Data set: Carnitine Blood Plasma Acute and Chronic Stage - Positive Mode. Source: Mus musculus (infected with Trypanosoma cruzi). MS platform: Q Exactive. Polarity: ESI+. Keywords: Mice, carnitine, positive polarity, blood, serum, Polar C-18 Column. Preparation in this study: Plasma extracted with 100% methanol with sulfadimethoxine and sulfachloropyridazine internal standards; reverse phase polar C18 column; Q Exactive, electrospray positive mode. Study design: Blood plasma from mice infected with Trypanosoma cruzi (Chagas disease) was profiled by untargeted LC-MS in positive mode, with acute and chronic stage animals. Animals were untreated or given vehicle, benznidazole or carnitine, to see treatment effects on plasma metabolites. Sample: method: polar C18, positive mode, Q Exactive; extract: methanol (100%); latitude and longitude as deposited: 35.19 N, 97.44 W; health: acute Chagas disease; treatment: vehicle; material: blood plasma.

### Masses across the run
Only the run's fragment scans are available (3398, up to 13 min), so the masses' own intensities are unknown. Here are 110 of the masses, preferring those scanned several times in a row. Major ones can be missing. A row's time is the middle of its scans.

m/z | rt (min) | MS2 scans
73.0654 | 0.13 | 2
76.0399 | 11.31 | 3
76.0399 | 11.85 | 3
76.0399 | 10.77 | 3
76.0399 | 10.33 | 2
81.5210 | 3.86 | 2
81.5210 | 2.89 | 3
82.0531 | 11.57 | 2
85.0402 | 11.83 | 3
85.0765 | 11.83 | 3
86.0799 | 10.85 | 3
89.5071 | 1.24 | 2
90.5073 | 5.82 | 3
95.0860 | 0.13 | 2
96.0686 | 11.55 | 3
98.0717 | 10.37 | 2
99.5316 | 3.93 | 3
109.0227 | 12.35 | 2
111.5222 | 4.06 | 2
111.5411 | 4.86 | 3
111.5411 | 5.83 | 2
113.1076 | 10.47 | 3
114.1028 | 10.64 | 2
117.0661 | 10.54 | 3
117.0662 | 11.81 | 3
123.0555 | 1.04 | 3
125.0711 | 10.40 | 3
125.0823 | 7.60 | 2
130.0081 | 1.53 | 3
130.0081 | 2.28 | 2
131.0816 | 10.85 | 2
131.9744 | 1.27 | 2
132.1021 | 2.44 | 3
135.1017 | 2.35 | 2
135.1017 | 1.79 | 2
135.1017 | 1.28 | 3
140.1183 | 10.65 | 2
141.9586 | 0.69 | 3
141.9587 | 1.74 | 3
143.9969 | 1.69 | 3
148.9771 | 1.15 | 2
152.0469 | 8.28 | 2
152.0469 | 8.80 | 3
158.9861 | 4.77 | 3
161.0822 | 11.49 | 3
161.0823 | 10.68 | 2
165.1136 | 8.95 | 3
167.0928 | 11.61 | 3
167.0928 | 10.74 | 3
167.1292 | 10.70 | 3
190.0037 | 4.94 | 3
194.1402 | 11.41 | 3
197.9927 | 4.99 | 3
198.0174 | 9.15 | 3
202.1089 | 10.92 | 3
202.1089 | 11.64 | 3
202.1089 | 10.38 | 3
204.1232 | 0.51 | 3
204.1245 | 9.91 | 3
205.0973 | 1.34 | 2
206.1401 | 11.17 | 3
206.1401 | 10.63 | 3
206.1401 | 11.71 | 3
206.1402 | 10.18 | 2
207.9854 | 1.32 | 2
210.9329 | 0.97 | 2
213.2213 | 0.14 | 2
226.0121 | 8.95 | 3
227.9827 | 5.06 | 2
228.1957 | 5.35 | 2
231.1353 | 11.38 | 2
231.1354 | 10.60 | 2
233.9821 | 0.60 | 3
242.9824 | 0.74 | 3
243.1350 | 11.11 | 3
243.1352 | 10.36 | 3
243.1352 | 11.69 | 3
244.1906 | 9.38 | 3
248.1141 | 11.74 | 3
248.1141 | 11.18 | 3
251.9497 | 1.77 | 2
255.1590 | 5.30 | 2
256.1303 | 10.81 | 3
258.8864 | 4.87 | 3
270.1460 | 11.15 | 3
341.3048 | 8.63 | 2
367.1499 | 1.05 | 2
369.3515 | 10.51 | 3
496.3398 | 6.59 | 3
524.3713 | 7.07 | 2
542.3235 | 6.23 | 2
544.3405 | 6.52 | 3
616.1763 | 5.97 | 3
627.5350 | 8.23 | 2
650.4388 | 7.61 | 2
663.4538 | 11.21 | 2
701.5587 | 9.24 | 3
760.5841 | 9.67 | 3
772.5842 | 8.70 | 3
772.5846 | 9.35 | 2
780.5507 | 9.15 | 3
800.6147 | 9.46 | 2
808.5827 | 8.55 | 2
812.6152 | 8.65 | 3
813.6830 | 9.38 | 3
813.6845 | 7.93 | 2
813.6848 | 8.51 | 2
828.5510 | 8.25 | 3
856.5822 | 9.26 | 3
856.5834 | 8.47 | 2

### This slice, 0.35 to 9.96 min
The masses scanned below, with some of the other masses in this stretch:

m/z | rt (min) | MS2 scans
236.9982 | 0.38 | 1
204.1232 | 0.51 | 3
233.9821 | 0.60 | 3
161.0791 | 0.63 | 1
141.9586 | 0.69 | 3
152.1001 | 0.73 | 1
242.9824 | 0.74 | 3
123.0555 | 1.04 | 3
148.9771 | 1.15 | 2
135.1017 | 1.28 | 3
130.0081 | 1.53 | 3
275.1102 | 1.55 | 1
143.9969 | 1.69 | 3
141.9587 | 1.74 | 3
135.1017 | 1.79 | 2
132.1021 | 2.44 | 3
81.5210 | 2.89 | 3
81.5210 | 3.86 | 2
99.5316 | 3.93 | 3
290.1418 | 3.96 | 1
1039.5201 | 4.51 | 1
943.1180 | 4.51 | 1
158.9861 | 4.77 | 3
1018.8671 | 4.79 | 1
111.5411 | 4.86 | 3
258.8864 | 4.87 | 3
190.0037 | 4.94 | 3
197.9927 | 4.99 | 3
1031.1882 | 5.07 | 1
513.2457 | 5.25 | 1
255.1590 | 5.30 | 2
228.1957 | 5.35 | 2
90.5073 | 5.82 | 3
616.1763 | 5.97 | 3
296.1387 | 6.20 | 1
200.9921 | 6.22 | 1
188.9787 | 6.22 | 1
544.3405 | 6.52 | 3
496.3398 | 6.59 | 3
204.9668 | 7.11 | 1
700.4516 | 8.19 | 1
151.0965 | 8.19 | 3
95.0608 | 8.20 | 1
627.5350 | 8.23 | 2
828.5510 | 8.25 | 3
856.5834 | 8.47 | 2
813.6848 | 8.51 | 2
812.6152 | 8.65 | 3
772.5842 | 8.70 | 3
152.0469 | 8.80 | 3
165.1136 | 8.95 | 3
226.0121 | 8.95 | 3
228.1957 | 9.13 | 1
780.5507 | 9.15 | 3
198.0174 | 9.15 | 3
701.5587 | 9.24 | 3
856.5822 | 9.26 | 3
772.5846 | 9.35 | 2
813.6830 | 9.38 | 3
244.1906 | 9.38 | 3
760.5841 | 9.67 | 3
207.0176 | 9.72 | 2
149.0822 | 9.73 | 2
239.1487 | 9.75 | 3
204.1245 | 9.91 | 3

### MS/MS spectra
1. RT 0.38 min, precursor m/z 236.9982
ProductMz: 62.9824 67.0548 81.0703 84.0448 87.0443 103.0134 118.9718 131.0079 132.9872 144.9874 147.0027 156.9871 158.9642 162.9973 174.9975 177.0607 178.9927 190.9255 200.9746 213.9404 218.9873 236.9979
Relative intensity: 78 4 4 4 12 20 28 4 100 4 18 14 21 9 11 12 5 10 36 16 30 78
Reads as inorganic or metal-containing ion. This scan alone may not settle the call.

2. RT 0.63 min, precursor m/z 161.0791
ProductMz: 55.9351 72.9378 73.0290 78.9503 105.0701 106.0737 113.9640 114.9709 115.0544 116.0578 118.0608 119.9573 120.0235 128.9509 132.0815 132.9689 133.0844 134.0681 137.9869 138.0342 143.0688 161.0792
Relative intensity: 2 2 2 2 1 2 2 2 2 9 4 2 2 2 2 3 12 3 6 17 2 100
Composition C10H10NO+; not identified further. What was isolated is the M+1 isotope of that ion.

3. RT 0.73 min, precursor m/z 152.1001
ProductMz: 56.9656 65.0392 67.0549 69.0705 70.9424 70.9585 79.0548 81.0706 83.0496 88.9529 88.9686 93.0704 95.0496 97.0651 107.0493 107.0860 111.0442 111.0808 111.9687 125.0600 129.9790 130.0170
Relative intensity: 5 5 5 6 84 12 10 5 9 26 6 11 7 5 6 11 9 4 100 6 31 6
Not annotated.

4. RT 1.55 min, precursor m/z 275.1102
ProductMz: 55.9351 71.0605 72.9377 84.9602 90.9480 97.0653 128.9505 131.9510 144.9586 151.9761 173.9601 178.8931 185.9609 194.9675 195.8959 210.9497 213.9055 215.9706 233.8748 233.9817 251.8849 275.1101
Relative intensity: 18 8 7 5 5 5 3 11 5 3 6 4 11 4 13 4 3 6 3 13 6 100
Fragments with one fitting formula: 97.0653 C6H9O+, 71.0605 C3H7N2+.

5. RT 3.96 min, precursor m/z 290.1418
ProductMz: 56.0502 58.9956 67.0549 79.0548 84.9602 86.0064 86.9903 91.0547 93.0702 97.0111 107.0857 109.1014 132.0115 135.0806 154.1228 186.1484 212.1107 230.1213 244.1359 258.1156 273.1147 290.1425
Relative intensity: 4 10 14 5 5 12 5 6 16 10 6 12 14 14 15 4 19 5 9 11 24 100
Ion C13H24NO4S+, likely [M+H]+ of C13H23NO4S; structure open.
Possible structures for C13H23NO4S [M+H]+ (probability):
  COC(=O)CCCCCCCC1NC(C(=O)O)CS1 (in silico): 0.19
  other: 0.81
Fragment ions:
  56.0502: C3H6N+
  58.9956: C2H3S+
  67.0549: C5H7+
  79.0548: C6H7+
  86.0064: C3H4NS+
  86.9903: C3H3OS+
  91.0547: C7H7+
  93.0702: C7H9+
  97.0111: C5H5S+
  107.0857: C8H11+
  109.1014: C8H13+
  132.0115: C4H6NO2S+
  135.0806: C9H11O+
  154.1228: C9H16NO+
  186.1484: C10H20NO2+
  212.1107: C11H18NOS+ (C2H6O3 lost)
  230.1213: C11H20NO2S+ (C2H4O2 lost)
  258.1156: C12H20NO3S+ (CH4O lost)
  290.1425: precursor

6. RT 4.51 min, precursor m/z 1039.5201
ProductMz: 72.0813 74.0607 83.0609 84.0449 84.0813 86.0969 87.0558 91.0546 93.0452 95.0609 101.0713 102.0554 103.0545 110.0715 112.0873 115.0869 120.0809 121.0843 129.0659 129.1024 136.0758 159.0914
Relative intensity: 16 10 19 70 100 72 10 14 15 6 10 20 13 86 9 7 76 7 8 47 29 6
Fragments with one fitting formula: 136.0758 C8H10NO+, 129.1024 C6H13N2O+, 129.0659 C5H9N2O2+, 120.0809 C8H10N+, 115.0869 C5H11N2O+, 112.0873 C5H10N3+, 110.0715 C5H8N3+, 103.0545 C8H7+, 102.0554 C4H8NO2+, 101.0713 C4H9N2O+, 95.0609 C5H7N2+, 93.0452 C5H5N2+, 91.0546 C7H7+, 87.0558 C3H7N2O+, 86.0969 C5H12N+, 84.0813 C5H10N+, 84.0449 C4H6NO+, 83.0609 C4H7N2+, 74.0607 C3H8NO+, 72.0813 C4H10N+.

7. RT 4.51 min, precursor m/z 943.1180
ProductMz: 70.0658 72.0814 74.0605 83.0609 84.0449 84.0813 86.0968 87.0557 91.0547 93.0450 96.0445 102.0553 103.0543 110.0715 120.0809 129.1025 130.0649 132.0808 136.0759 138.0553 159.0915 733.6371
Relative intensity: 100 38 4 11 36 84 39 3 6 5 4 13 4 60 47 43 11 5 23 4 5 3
Fragments with one fitting formula: 136.0759 C8H10NO+, 130.0649 C9H8N+, 129.1025 C6H13N2O+, 120.0809 C8H10N+, 110.0715 C5H8N3+, 102.0553 C4H8NO2+, 93.0450 C5H5N2+, 91.0547 C7H7+, 86.0968 C5H12N+, 84.0813 C5H10N+, 84.0449 C4H6NO+, 83.0609 C4H7N2+, 72.0814 C4H10N+, 70.0658 C4H8N+.

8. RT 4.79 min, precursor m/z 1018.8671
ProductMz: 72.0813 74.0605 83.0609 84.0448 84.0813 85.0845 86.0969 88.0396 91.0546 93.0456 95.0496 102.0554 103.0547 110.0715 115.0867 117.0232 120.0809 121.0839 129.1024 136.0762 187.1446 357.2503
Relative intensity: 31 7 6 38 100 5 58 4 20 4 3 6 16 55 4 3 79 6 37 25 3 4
Fragments with one fitting formula: 136.0762 C8H10NO+, 129.1024 C6H13N2O+, 120.0809 C8H10N+, 110.0715 C5H8N3+, 103.0547 C8H7+, 102.0554 C4H8NO2+, 91.0546 C7H7+, 86.0969 C5H12N+, 84.0813 C5H10N+, 84.0448 C4H6NO+, 83.0609 C4H7N2+, 74.0605 C3H8NO+, 72.0813 C4H10N+.

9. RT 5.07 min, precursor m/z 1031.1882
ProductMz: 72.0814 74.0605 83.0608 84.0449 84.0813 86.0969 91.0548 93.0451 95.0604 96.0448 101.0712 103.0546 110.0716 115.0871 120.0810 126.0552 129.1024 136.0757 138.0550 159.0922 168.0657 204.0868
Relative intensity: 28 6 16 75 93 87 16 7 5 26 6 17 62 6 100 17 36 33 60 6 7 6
Fragments with one fitting formula: 159.0922 C10H11N2+, 129.1024 C6H13N2O+, 126.0552 C6H8NO2+, 120.0810 C8H10N+, 115.0871 C5H11N2O+, 110.0716 C5H8N3+, 103.0546 C8H7+, 101.0712 C4H9N2O+, 96.0448 C5H6NO+, 95.0604 C5H7N2+, 93.0451 C5H5N2+, 91.0548 C7H7+, 86.0969 C5H12N+, 84.0813 C5H10N+, 84.0449 C4H6NO+, 83.0608 C4H7N2+, 74.0605 C3H8NO+, 72.0814 C4H10N+.

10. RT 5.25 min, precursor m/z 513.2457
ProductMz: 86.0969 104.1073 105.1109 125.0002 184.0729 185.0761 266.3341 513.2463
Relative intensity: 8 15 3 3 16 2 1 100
Fragments with one fitting formula: 104.1073 C5H14NO+, 86.0969 C5H12N+.

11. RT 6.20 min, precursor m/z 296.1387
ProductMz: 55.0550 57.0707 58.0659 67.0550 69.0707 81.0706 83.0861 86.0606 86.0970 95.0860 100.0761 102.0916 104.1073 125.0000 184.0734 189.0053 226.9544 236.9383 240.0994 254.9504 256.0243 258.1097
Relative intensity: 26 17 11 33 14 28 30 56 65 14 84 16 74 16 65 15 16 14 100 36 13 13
Fragments with one fitting formula: 104.1073 C5H14NO+, 102.0916 C5H12NO+, 100.0761 C5H10NO+, 95.0860 C7H11+, 86.0970 C5H12N+, 86.0606 C4H8NO+, 83.0861 C6H11+, 81.0706 C6H9+, 69.0707 C5H9+, 67.0550 C5H7+, 58.0659 C3H8N+, 57.0707 C4H9+, 55.0550 C4H7+.

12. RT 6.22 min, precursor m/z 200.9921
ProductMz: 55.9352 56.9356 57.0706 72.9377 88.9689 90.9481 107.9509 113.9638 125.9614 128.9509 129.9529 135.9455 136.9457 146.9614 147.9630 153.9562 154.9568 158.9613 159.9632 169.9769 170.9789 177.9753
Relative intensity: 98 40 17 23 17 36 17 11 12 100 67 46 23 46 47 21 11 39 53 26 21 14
Reads as inorganic or metal-containing ion.

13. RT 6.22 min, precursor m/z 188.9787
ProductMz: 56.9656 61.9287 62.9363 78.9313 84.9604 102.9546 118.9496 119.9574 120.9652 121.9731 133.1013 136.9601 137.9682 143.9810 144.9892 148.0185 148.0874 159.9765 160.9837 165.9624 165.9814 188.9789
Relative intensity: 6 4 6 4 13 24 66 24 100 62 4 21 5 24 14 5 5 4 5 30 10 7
Reads as inorganic or metal-containing ion.

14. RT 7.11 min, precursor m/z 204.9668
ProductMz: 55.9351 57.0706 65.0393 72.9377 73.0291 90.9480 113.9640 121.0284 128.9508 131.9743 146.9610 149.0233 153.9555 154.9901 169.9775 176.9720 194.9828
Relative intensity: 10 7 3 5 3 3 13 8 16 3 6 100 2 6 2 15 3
Reads as inorganic or metal-containing ion.

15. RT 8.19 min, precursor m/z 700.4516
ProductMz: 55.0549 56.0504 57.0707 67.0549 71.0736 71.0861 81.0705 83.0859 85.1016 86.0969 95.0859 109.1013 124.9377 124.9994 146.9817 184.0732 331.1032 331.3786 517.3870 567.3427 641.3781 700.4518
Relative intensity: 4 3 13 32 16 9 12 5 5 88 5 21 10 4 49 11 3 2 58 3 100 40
Probably PC 27:1;O, C35H68NO9P, as [M+Na]+.
Fragment ions:
  55.0549: C4H7+
  57.0707: C4H9+
  67.0549: C5H7+
  71.0861: C5H11+
  81.0705: C6H9+
  83.0859: C6H11+
  85.1016: C6H13+
  86.0969: C5H12N+
  95.0859: C7H11+
  109.1013: C8H13+
  146.9817: C2H5NaO4P+
  517.3870: C30H54NaO5+
  641.3781: C32H59NaO9P+ (C3H9N lost)
  700.4518: precursor

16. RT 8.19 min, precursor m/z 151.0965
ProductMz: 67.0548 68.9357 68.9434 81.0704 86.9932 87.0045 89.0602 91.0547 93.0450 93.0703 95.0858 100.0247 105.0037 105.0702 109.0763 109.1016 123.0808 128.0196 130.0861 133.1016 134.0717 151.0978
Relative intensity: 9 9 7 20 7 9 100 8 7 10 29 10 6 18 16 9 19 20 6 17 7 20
Fragments with one fitting formula: 134.0717 C7H8N3+, 109.0763 C6H9N2+, 93.0450 C5H5N2+, 89.0602 C4H9O2+. Candidate ion formulas, none certain: C6H15O4+, score 0.10.

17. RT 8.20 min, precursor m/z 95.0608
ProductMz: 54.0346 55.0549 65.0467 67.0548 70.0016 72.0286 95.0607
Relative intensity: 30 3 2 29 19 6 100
Tentative composition C5H7N2+.

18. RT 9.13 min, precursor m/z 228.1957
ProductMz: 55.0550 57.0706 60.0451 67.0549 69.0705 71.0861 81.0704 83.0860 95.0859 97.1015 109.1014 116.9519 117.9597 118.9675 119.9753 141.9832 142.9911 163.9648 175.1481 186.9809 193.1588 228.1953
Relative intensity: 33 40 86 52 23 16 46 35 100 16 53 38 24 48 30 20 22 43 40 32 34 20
[M+H]+ of C13H25NO2, probably 1-(heptan-2-ylamino)cyclopentane-1-carboxylic acid, CCCCCC(C)NC1(C(=O)O)CCCC1.
Possible structures for C13H25NO2 [M+H]+ (probability):
  1-(heptan-2-ylamino)cyclopentane-1-carboxylic acid, CCCCCC(C)NC1(C(=O)O)CCCC1: 0.81
  other: 0.19
Fragment ions:
  55.0550: C4H7+
  57.0706: C4H9+ (piece *CCCC)
  60.0451: C2H6NO+
  67.0549: C5H7+
  69.0705: C5H9+
  71.0861: C5H11+ (piece *CCCCC)
  81.0704: C6H9+
  83.0860: C6H11+
  95.0859: C7H11+
  97.1015: C7H13+
  109.1014: C8H13+
  175.1481: C13H19+ (2 H2O + NH3 lost)
  193.1588: C13H21O+ (H2O + NH3 lost)
  228.1953: precursor

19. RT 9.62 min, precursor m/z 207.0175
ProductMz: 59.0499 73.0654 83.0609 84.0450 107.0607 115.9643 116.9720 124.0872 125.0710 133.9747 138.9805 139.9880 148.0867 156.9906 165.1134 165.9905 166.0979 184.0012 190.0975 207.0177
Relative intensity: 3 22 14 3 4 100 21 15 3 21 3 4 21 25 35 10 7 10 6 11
Reads as inorganic or metal-containing ion. This scan alone may not settle the call.

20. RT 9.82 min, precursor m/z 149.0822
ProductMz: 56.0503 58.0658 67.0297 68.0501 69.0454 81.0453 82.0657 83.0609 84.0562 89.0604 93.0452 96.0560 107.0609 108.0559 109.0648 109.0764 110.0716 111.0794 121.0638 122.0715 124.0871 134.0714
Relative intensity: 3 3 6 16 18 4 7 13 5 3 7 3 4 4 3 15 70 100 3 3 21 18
Tentative composition C7H9N4+.

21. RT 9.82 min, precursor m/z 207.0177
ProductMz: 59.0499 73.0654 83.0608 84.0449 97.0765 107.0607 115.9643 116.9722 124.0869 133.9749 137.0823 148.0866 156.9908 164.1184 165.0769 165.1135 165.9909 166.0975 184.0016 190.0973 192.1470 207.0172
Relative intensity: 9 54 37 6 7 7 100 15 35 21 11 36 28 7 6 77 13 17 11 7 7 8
Fragments with one fitting formula: 84.0449 C4H6NO+, 83.0608 C4H7N2+, 59.0499 C3H7O+.

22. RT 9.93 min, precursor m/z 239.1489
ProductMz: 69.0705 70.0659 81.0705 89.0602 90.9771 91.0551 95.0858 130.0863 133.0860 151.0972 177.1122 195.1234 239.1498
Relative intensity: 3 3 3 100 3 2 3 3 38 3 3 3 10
[M+H]+ of C10H22O6, probably pentaethylene glycol, OCCOCCOCCOCCOCCO. Class: Organooxygen compounds.
Possible structures for C10H22O6 [M+H]+ (probability):
  pentaethylene glycol, OCCOCCOCCOCCOCCO: 0.90
  other: 0.10
Fragment ions:
  89.0602: C4H9O2+ (piece *CCOCCO)
  133.0860: C6H13O3+ (piece *CCOCCOCCO)
  239.1498: precursor

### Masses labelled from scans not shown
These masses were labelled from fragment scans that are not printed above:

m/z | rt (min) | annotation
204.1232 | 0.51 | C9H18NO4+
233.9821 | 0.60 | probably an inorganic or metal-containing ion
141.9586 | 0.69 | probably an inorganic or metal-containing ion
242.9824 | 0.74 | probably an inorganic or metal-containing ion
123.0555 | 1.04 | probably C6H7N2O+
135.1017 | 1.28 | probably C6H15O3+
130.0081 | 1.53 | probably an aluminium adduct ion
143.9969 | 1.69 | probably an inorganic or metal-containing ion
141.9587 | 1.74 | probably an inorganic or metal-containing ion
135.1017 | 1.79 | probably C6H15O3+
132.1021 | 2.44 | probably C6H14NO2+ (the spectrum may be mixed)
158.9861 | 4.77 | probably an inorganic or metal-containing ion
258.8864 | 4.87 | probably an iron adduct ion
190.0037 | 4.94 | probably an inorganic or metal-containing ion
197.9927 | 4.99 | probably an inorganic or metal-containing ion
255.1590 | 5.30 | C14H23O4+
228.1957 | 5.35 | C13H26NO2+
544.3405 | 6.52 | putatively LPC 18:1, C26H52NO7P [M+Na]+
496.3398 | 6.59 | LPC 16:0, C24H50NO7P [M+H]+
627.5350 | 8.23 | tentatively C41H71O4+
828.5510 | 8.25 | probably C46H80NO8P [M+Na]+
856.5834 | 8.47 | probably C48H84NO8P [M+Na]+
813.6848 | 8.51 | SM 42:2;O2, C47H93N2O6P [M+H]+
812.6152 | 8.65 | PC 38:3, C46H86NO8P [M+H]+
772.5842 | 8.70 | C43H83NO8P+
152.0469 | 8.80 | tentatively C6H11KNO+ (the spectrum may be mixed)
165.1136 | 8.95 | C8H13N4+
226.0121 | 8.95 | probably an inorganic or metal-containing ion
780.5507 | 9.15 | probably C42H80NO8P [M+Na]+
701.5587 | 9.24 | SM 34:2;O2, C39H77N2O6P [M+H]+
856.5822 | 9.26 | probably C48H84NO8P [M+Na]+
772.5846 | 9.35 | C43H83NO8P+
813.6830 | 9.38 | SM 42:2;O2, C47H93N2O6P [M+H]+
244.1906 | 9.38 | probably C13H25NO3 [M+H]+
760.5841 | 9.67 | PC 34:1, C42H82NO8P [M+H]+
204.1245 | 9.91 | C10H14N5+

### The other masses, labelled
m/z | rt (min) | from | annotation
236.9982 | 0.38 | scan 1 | probably an inorganic or metal-containing ion
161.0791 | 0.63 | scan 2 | perhaps an isotope peak of C10H10NO+
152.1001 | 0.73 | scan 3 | unassigned
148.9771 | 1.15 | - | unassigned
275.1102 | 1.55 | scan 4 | unassigned
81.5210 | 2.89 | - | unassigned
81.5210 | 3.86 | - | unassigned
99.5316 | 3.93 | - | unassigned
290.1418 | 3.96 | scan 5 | probably C13H23NO4S [M+H]+
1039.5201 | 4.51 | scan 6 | unassigned
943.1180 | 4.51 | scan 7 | unassigned
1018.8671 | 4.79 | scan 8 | unassigned
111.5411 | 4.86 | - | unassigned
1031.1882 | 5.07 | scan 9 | unassigned
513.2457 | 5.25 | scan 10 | unassigned
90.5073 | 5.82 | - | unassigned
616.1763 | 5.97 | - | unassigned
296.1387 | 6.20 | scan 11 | unassigned
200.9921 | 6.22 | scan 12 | probably an inorganic or metal-containing ion
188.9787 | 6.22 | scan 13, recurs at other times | probably an inorganic or metal-containing ion (perhaps background, or a peak's tail)
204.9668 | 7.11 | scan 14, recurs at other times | probably an inorganic or metal-containing ion (perhaps background, or a peak's tail)
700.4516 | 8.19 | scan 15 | likely PC 27:1;O, C35H68NO9P [M+Na]+
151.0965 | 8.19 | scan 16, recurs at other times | unassigned (perhaps background, or a peak's tail)
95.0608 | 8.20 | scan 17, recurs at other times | tentatively C5H7N2+ (perhaps background, or a peak's tail)
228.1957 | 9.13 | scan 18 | likely 1-(heptan-2-ylamino)cyclopentane-1-carboxylic acid, C13H25NO2 [M+H]+
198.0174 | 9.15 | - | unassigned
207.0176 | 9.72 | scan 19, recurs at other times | probably an inorganic or metal-containing ion (perhaps background, or a peak's tail)
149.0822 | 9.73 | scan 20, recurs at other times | tentatively C7H9N4+ (perhaps background, or a peak's tail)
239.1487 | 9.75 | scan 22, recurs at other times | likely pentaethylene glycol, C10H22O6 [M+H]+, usually a lab contaminant (perhaps background, or a peak's tail)